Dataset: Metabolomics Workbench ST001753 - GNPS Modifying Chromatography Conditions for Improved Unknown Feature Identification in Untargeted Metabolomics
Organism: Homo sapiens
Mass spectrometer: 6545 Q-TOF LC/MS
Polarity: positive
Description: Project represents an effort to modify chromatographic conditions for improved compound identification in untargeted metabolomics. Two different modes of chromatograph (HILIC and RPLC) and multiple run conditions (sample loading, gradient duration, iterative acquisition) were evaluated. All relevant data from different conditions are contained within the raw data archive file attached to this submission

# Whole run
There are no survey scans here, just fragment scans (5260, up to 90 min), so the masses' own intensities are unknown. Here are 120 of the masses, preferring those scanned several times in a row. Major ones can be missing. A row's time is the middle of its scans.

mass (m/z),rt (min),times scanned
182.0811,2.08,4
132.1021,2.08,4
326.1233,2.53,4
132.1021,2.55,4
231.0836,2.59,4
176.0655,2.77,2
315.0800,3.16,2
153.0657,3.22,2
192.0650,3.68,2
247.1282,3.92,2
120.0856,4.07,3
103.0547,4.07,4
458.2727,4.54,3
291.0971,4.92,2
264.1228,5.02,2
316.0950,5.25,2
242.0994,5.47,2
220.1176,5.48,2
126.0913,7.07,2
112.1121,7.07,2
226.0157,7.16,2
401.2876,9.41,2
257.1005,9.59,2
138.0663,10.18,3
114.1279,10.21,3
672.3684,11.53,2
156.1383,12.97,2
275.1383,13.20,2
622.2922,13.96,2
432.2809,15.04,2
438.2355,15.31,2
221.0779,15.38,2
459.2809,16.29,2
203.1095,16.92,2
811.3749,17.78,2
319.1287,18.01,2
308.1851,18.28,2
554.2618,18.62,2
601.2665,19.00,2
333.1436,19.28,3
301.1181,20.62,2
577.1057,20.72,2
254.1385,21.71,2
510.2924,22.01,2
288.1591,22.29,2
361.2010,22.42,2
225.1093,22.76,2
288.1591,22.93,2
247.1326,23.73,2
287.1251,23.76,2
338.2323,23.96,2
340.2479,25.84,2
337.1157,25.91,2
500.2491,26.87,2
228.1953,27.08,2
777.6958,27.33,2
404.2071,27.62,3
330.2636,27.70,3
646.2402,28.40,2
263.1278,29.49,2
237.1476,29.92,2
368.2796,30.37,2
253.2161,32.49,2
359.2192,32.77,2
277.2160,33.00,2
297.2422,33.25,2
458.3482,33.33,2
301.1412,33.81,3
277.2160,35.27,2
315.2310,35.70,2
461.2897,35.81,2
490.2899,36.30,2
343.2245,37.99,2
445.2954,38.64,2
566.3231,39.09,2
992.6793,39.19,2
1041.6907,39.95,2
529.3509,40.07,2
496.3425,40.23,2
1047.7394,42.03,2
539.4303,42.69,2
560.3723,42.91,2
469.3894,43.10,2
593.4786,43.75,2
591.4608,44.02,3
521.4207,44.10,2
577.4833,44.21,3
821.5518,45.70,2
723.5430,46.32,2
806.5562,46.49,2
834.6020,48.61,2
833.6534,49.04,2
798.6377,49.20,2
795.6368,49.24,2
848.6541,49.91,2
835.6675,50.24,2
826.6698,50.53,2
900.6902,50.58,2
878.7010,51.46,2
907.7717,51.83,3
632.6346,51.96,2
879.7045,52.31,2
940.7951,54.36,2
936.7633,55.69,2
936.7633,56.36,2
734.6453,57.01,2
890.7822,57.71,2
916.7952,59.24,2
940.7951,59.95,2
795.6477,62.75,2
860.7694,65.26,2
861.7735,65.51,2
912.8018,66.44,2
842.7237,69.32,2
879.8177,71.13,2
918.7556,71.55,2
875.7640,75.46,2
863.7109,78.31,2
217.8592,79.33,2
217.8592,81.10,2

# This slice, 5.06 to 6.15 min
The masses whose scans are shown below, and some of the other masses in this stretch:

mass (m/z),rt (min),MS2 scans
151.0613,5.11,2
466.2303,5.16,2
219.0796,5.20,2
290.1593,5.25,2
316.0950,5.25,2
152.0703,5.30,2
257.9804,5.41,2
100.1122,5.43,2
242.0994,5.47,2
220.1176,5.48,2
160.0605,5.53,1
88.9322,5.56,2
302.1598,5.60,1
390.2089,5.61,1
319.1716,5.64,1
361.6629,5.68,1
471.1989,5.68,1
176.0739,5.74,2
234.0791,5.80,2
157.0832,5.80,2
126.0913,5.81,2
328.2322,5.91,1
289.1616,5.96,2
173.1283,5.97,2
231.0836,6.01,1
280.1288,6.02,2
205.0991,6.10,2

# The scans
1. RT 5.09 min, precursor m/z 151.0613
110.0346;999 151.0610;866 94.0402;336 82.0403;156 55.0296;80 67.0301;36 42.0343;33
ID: The ion is C6H7N4O+. Estimated probability 1.00. Likely class: Imidazopyrimidines.
Assigned peaks:
- m/z 151.0610 precursor
- m/z 110.0346 C4H4N3O+ (loss of C2H3N)
- m/z 94.0402 C4H4N3+ (loss of C2H3NO)
- m/z 82.0403 C3H4N3+ (loss of C3H3NO)
- m/z 55.0296 C2H3N2+ (loss of C4H4N2O)

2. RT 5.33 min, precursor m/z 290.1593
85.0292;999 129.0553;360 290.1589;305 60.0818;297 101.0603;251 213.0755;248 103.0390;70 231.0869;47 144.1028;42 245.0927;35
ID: The ion is C13H24NO6+. A better scan would help confirm this.

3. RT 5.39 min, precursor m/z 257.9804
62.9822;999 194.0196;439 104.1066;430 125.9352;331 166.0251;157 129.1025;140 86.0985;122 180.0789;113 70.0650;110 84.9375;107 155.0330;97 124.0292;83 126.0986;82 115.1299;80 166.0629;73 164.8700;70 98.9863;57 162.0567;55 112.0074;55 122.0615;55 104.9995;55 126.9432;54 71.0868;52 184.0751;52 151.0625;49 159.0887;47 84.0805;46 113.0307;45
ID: Not annotated.

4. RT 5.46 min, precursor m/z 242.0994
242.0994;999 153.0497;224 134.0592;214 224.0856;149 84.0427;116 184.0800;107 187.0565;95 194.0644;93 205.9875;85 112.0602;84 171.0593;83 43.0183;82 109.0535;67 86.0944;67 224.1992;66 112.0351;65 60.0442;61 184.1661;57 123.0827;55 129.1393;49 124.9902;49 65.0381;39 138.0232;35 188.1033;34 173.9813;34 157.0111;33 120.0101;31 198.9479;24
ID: Tentative composition C9H17NNaO5+.

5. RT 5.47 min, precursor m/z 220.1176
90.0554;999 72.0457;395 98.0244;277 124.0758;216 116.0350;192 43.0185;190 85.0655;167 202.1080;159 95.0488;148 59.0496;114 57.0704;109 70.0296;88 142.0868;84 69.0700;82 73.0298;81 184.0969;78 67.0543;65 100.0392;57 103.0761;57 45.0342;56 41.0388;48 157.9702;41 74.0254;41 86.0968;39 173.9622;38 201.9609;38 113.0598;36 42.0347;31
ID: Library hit: pantothenic acid; C9H17NO5; [M+H]+; CC(C)(CO)C(O)C(=O)NCCC(=O)O. (Organooxygen compounds).
Assigned peaks:
- m/z 184.0969 C9H14NO3+ (loss of 2 H2O)
- m/z 142.0868 C7H12NO2+ (loss of C2H6O3)
- m/z 124.0758 C7H10NO+
- m/z 113.0598 C6H9O2+
- m/z 103.0761 C5H11O2+ (*C(O)C(C)(C)CO)
- m/z 100.0392 C4H6NO2+
- m/z 98.0244 C4H4NO2+
- m/z 95.0488 C6H7O+
- m/z 90.0554 C3H8NO2+
- m/z 86.0968 C5H12N+
- m/z 85.0655 C5H9O+
- m/z 69.0700 C5H9+
- m/z 67.0543 C5H7+
- m/z 59.0496 C3H7O+
- m/z 57.0704 C4H9+
- m/z 45.0342 C2H5O+
- m/z 43.0185 C2H3O+
- m/z 42.0347 C2H4N+
- m/z 41.0388 C3H5+

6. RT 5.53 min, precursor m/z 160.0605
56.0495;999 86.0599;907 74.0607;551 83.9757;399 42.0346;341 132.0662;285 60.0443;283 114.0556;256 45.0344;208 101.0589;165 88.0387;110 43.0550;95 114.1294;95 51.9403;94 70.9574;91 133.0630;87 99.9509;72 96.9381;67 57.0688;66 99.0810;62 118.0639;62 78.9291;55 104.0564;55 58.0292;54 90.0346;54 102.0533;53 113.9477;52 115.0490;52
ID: Tentative composition C6H10NO4+. This spectrum alone may not be enough to confirm it. Estimated probability 0.83.
Possible structures (probability):
- 2-(2-oxomorpholin-4-yl)acetic acid, O=C(O)CN1CCOC(=O)C1 as [M+H]+ 0.23
- N-(2-hydroxyethyl)iminodiacetic acid, O=C(O)CN(CCO)CC(=O)O as [M+H-H2O]+ 0.16
- 4-(2-hydroxyethyl)morpholine-2,5-dione, O=C1CN(CCO)C(=O)CO1 as [M+H]+ 0.05
- other 0.56
Assigned peaks:
- m/z 132.0662 C5H10NO3+ (loss of CO)
- m/z 114.0556 C5H8NO2+ (loss of CH2O2)
- m/z 101.0589 C5H9O2+ (loss of CHNO2)
- m/z 88.0387 C3H6NO2+ (loss of C3H4O2)
- m/z 86.0599 C4H8NO+ (loss of C2H2O3)
- m/z 74.0607 C3H8NO+ (loss of C3H2O3)
- m/z 60.0443 C2H6NO+
- m/z 58.0292 C2H4NO+
- m/z 57.0688 C4H9+
- m/z 56.0495 C3H6N+
- m/z 45.0344 C2H5O+
- m/z 43.0550 C3H7+
- m/z 42.0346 C2H4N+

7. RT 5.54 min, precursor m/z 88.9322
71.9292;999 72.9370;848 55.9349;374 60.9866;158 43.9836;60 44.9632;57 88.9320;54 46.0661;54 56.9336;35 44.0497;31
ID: Reads as inorganic or metal-containing ion. Estimated probability 0.80.

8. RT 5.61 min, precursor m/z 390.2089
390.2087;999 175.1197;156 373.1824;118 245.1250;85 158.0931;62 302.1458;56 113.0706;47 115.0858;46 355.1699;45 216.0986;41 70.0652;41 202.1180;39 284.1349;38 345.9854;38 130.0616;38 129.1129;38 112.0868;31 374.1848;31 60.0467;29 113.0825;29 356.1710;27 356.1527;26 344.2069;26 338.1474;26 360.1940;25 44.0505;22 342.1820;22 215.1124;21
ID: C14H28N7O6+; most likely C14H27N7O6 as [M+H]+. No structure assigned. Estimated probability 0.75.
Assigned peaks:
- m/z 390.2087 precursor
- m/z 373.1824 C14H25N6O6+ (loss of NH3)
- m/z 355.1699 C14H23N6O5+ (loss of H2O + NH3)
- m/z 302.1458 C11H20N5O5+ (loss of C3H8N2O)
- m/z 284.1349 C11H18N5O4+
- m/z 202.1180 C8H16N3O3+
- m/z 130.0616 C4H8N3O2+
- m/z 129.1129 C5H13N4+
- m/z 115.0858 C5H11N2O+
- m/z 113.0825 C4H9N4+
- m/z 113.0706 C5H9N2O+
- m/z 112.0868 C5H10N3+
- m/z 70.0652 C4H8N+

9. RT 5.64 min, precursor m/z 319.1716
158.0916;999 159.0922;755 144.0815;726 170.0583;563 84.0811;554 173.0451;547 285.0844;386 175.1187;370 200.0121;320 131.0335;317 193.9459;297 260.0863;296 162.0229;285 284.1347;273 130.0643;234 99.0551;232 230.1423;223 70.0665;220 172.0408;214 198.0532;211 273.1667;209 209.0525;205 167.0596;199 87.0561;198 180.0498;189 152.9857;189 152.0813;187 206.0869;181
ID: Precursor loses H2O + NH3 to 284.1347. Small ions: 158.0916 C6H12N3O2+, 152.0813 C7H10N3O+, 99.0551 C4H7N2O+, 84.0811 C5H10N+. Possible markers: 84.0811 (lysine or pipecolate immonium).

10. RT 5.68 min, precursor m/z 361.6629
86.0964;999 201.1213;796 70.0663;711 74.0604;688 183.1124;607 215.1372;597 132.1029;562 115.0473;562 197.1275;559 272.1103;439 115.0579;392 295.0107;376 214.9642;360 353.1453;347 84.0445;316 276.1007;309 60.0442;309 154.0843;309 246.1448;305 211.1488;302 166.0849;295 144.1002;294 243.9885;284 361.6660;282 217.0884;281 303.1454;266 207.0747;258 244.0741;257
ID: Small ions: 86.0964 C5H12N+, 84.0445 C4H6NO+, 74.0604 C3H8NO+, 60.0442 C2H6NO+. Possible markers: 86.0964 (leucine or isoleucine immonium), 84.0445 (glutamate or glutamine fragment).

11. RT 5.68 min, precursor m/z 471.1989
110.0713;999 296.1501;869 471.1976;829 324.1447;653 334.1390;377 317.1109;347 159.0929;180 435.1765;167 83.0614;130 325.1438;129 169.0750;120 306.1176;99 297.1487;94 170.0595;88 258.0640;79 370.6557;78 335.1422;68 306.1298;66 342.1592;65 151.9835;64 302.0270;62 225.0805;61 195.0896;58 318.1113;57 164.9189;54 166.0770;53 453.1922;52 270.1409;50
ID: [M+H]+ of C22H26N6O6; probably NC(Cc1cnc[nH]1)C(=O)NC(Cc1c[nH]c2ccccc12)C(=O)NC(CCC(=O)O)C(=O)O or a near isomer. Estimated probability 0.73. Likely class: Polypeptides.
Assigned peaks:
- m/z 471.1976 precursor
- m/z 435.1765 C22H23N6O4+ (loss of 2 H2O)
- m/z 334.1390 C16H20N3O5+
- m/z 306.1176 C13H16N5O4+
- m/z 296.1501 C16H18N5O+
- m/z 170.0595 C11H8NO+
- m/z 169.0750 C11H9N2+
- m/z 110.0713 C5H8N3+

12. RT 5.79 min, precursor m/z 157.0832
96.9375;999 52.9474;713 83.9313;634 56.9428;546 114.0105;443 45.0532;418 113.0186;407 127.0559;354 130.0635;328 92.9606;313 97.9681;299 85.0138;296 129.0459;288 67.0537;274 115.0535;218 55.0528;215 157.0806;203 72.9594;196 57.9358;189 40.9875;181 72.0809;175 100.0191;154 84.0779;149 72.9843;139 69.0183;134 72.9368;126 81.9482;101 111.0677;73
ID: Unknown.

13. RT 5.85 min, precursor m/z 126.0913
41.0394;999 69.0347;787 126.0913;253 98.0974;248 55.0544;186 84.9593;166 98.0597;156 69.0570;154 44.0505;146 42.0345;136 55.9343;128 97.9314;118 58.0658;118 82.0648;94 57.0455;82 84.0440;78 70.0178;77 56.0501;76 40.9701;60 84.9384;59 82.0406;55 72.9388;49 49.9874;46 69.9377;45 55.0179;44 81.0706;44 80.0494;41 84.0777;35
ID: Tentative composition C7H12NO+. This spectrum alone may not be enough to confirm it. Estimated probability 0.84.
Assigned peaks:
- m/z 126.0913 precursor
- m/z 98.0597 C5H8NO+ (loss of C2H4)
- m/z 84.0440 C4H6NO+ (loss of C3H6)
- m/z 82.0648 C5H8N+ (loss of C2H4O)
- m/z 81.0706 C6H9+ (loss of CH3NO)
- m/z 80.0494 C5H6N+ (loss of C2H6O)
- m/z 58.0658 C3H8N+ (loss of C4H4O)
- m/z 56.0501 C3H6N+ (loss of C4H6O)
- m/z 55.0544 C4H7+ (loss of C3H5NO)
- m/z 55.0179 C3H3O+ (loss of C4H9N)
- m/z 42.0345 C2H4N+ (loss of C5H8O)
- m/z 41.0394 C3H5+ (loss of C4H7NO)

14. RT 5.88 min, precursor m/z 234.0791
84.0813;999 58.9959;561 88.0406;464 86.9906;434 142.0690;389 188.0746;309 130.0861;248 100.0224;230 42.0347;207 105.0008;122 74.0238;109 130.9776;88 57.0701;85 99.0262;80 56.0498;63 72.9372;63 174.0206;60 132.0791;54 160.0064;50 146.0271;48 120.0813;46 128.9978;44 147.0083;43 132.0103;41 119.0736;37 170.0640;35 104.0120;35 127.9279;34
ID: Tentative composition C9H16NO4S+. This spectrum alone may not be enough to confirm it. Estimated probability 0.63.
Assigned peaks:
- m/z 174.0206 C6H8NO3S+ (loss of C3H8O)
- m/z 160.0064 C5H6NO3S+ (loss of C4H10O)
- m/z 146.0271 C5H8NO2S+ (loss of C4H8O2)
- m/z 142.0690 C7H12NS+ (loss of C2H4O4)
- m/z 132.0103 C4H6NO2S+
- m/z 130.0861 C6H12NO2+
- m/z 120.0813 C8H10N+
- m/z 105.0008 C3H5O2S+
- m/z 99.0262 C5H7S+
- m/z 86.9906 C3H3OS+
- m/z 84.0813 C5H10N+
- m/z 74.0238 C2H4NO2+
- m/z 57.0701 C4H9+
- m/z 56.0498 C3H6N+
- m/z 42.0347 C2H4N+

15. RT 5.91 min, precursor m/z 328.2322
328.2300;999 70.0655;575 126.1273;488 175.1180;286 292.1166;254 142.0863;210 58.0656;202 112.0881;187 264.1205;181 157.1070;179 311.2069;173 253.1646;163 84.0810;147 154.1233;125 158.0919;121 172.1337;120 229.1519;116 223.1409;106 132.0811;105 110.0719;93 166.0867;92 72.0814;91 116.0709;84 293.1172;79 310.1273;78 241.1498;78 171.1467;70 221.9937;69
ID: Small ions: 172.1337 C9H18NO2+, 158.0919 C6H12N3O2+, 142.0863 C7H12NO2+, 126.1273 C8H16N+, 116.0709 C5H10NO2+, 84.0810 C5H10N+, 72.0814 C4H10N+, 70.0655 C4H8N+, 58.0656 C3H8N+. Possible markers: 84.0810 (lysine or pipecolate immonium), 70.0655 (proline immonium).

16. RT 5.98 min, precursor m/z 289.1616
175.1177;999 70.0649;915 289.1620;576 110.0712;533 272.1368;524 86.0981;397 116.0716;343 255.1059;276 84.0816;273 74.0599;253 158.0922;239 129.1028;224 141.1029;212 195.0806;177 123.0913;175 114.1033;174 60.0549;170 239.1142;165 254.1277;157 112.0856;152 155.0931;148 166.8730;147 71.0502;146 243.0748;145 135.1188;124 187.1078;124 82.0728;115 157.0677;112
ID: Tentative composition C10H21N6O4+. Estimated probability 0.52.
Possible structures for C10H20N6O4 [M+H]+ (probability):
- Gly-Gly-Arg, NCC(=O)NCC(=O)NC(CCCN=C(N)N)C(=O)O 0.15
- NC(=O)C(N)CC(=O)NC(CCCN=C(N)N)C(=O)O 0.06
- Arg-Gly-Gly, NC(N)=NCCCC(N)C(=O)NCC(=O)NCC(=O)O 0.05
- other 0.74
Assigned peaks:
- m/z 289.1620 precursor
- m/z 187.1078 C8H15N2O3+
- m/z 175.1177 C6H15N4O2+
- m/z 158.0922 C6H12N3O2+
- m/z 155.0931 C6H11N4O+
- m/z 141.1029 C7H13N2O+
- m/z 129.1028 C6H13N2O+
- m/z 123.0913 C7H11N2+
- m/z 110.0712 C5H8N3+
- m/z 84.0816 C5H10N+
- m/z 74.0599 C3H8NO+
- m/z 70.0649 C4H8N+

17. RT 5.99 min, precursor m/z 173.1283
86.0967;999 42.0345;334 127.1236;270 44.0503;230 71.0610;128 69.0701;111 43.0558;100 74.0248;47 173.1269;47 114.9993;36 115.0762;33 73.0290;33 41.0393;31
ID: Tentative composition C8H17N2O2+. This spectrum alone may not be enough to confirm it. Estimated probability 0.59.
Assigned peaks:
- m/z 173.1269 precursor
- m/z 127.1236 C7H15N2+ (loss of CH2O2)
- m/z 86.0967 C5H12N+ (loss of C3H5NO2)
- m/z 71.0610 C3H7N2+
- m/z 69.0701 C5H9+
- m/z 44.0503 C2H6N+
- m/z 42.0345 C2H4N+

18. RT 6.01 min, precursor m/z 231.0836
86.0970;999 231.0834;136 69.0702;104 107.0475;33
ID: Small ions: 69.0702 C5H9+.

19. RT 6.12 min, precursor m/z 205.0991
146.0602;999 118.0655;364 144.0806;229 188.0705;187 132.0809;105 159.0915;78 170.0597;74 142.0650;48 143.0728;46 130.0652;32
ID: Small ions: 132.0809 C9H10N+, 118.0655 C8H8N+.

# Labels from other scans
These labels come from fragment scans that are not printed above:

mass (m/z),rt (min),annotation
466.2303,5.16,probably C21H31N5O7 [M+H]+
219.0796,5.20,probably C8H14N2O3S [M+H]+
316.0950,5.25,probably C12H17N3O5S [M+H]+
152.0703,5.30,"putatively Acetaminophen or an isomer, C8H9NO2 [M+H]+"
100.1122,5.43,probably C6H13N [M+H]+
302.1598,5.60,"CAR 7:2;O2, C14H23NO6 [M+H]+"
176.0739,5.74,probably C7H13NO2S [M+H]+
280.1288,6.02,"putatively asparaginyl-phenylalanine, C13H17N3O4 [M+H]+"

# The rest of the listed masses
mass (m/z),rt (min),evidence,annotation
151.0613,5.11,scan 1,C6H7N4O+
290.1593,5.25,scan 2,probably C13H24NO6+
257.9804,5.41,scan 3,unassigned
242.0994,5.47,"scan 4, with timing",probably [M+Na]+ of the molecule that gives 220.1176 (putatively pantothenic acid)
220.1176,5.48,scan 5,"putatively pantothenic acid, C9H17NO5 [M+H]+"
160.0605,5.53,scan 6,tentatively C6H10NO4+
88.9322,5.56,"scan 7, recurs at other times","probably an inorganic or metal-containing ion (perhaps background, or a peak's tail)"
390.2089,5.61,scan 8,probably C14H27N7O6 [M+H]+
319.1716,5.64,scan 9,unassigned
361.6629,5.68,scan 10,unassigned
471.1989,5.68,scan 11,"likely NC(Cc1cnc[nH]1)C(=O)NC(Cc1c[nH]c2ccccc12)C(=O)NC(CCC(=O)O)C(=O)O or an isomer, C22H26N6O6 [M+H]+"
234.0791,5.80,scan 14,tentatively C9H16NO4S+
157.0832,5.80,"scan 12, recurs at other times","unassigned (perhaps background, or a peak's tail)"
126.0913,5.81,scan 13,tentatively C7H12NO+
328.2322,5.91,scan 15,unassigned
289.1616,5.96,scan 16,tentatively C10H21N6O4+
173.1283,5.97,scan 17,tentatively C8H17N2O2+
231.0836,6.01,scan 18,unassigned
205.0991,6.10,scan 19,unassigned

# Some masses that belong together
- At 5.48 min, 2 masses probably come from one molecule, putatively pantothenic acid (C9H17NO5): 220.1176 [M+H]+ and 242.0994 [M+Na]+.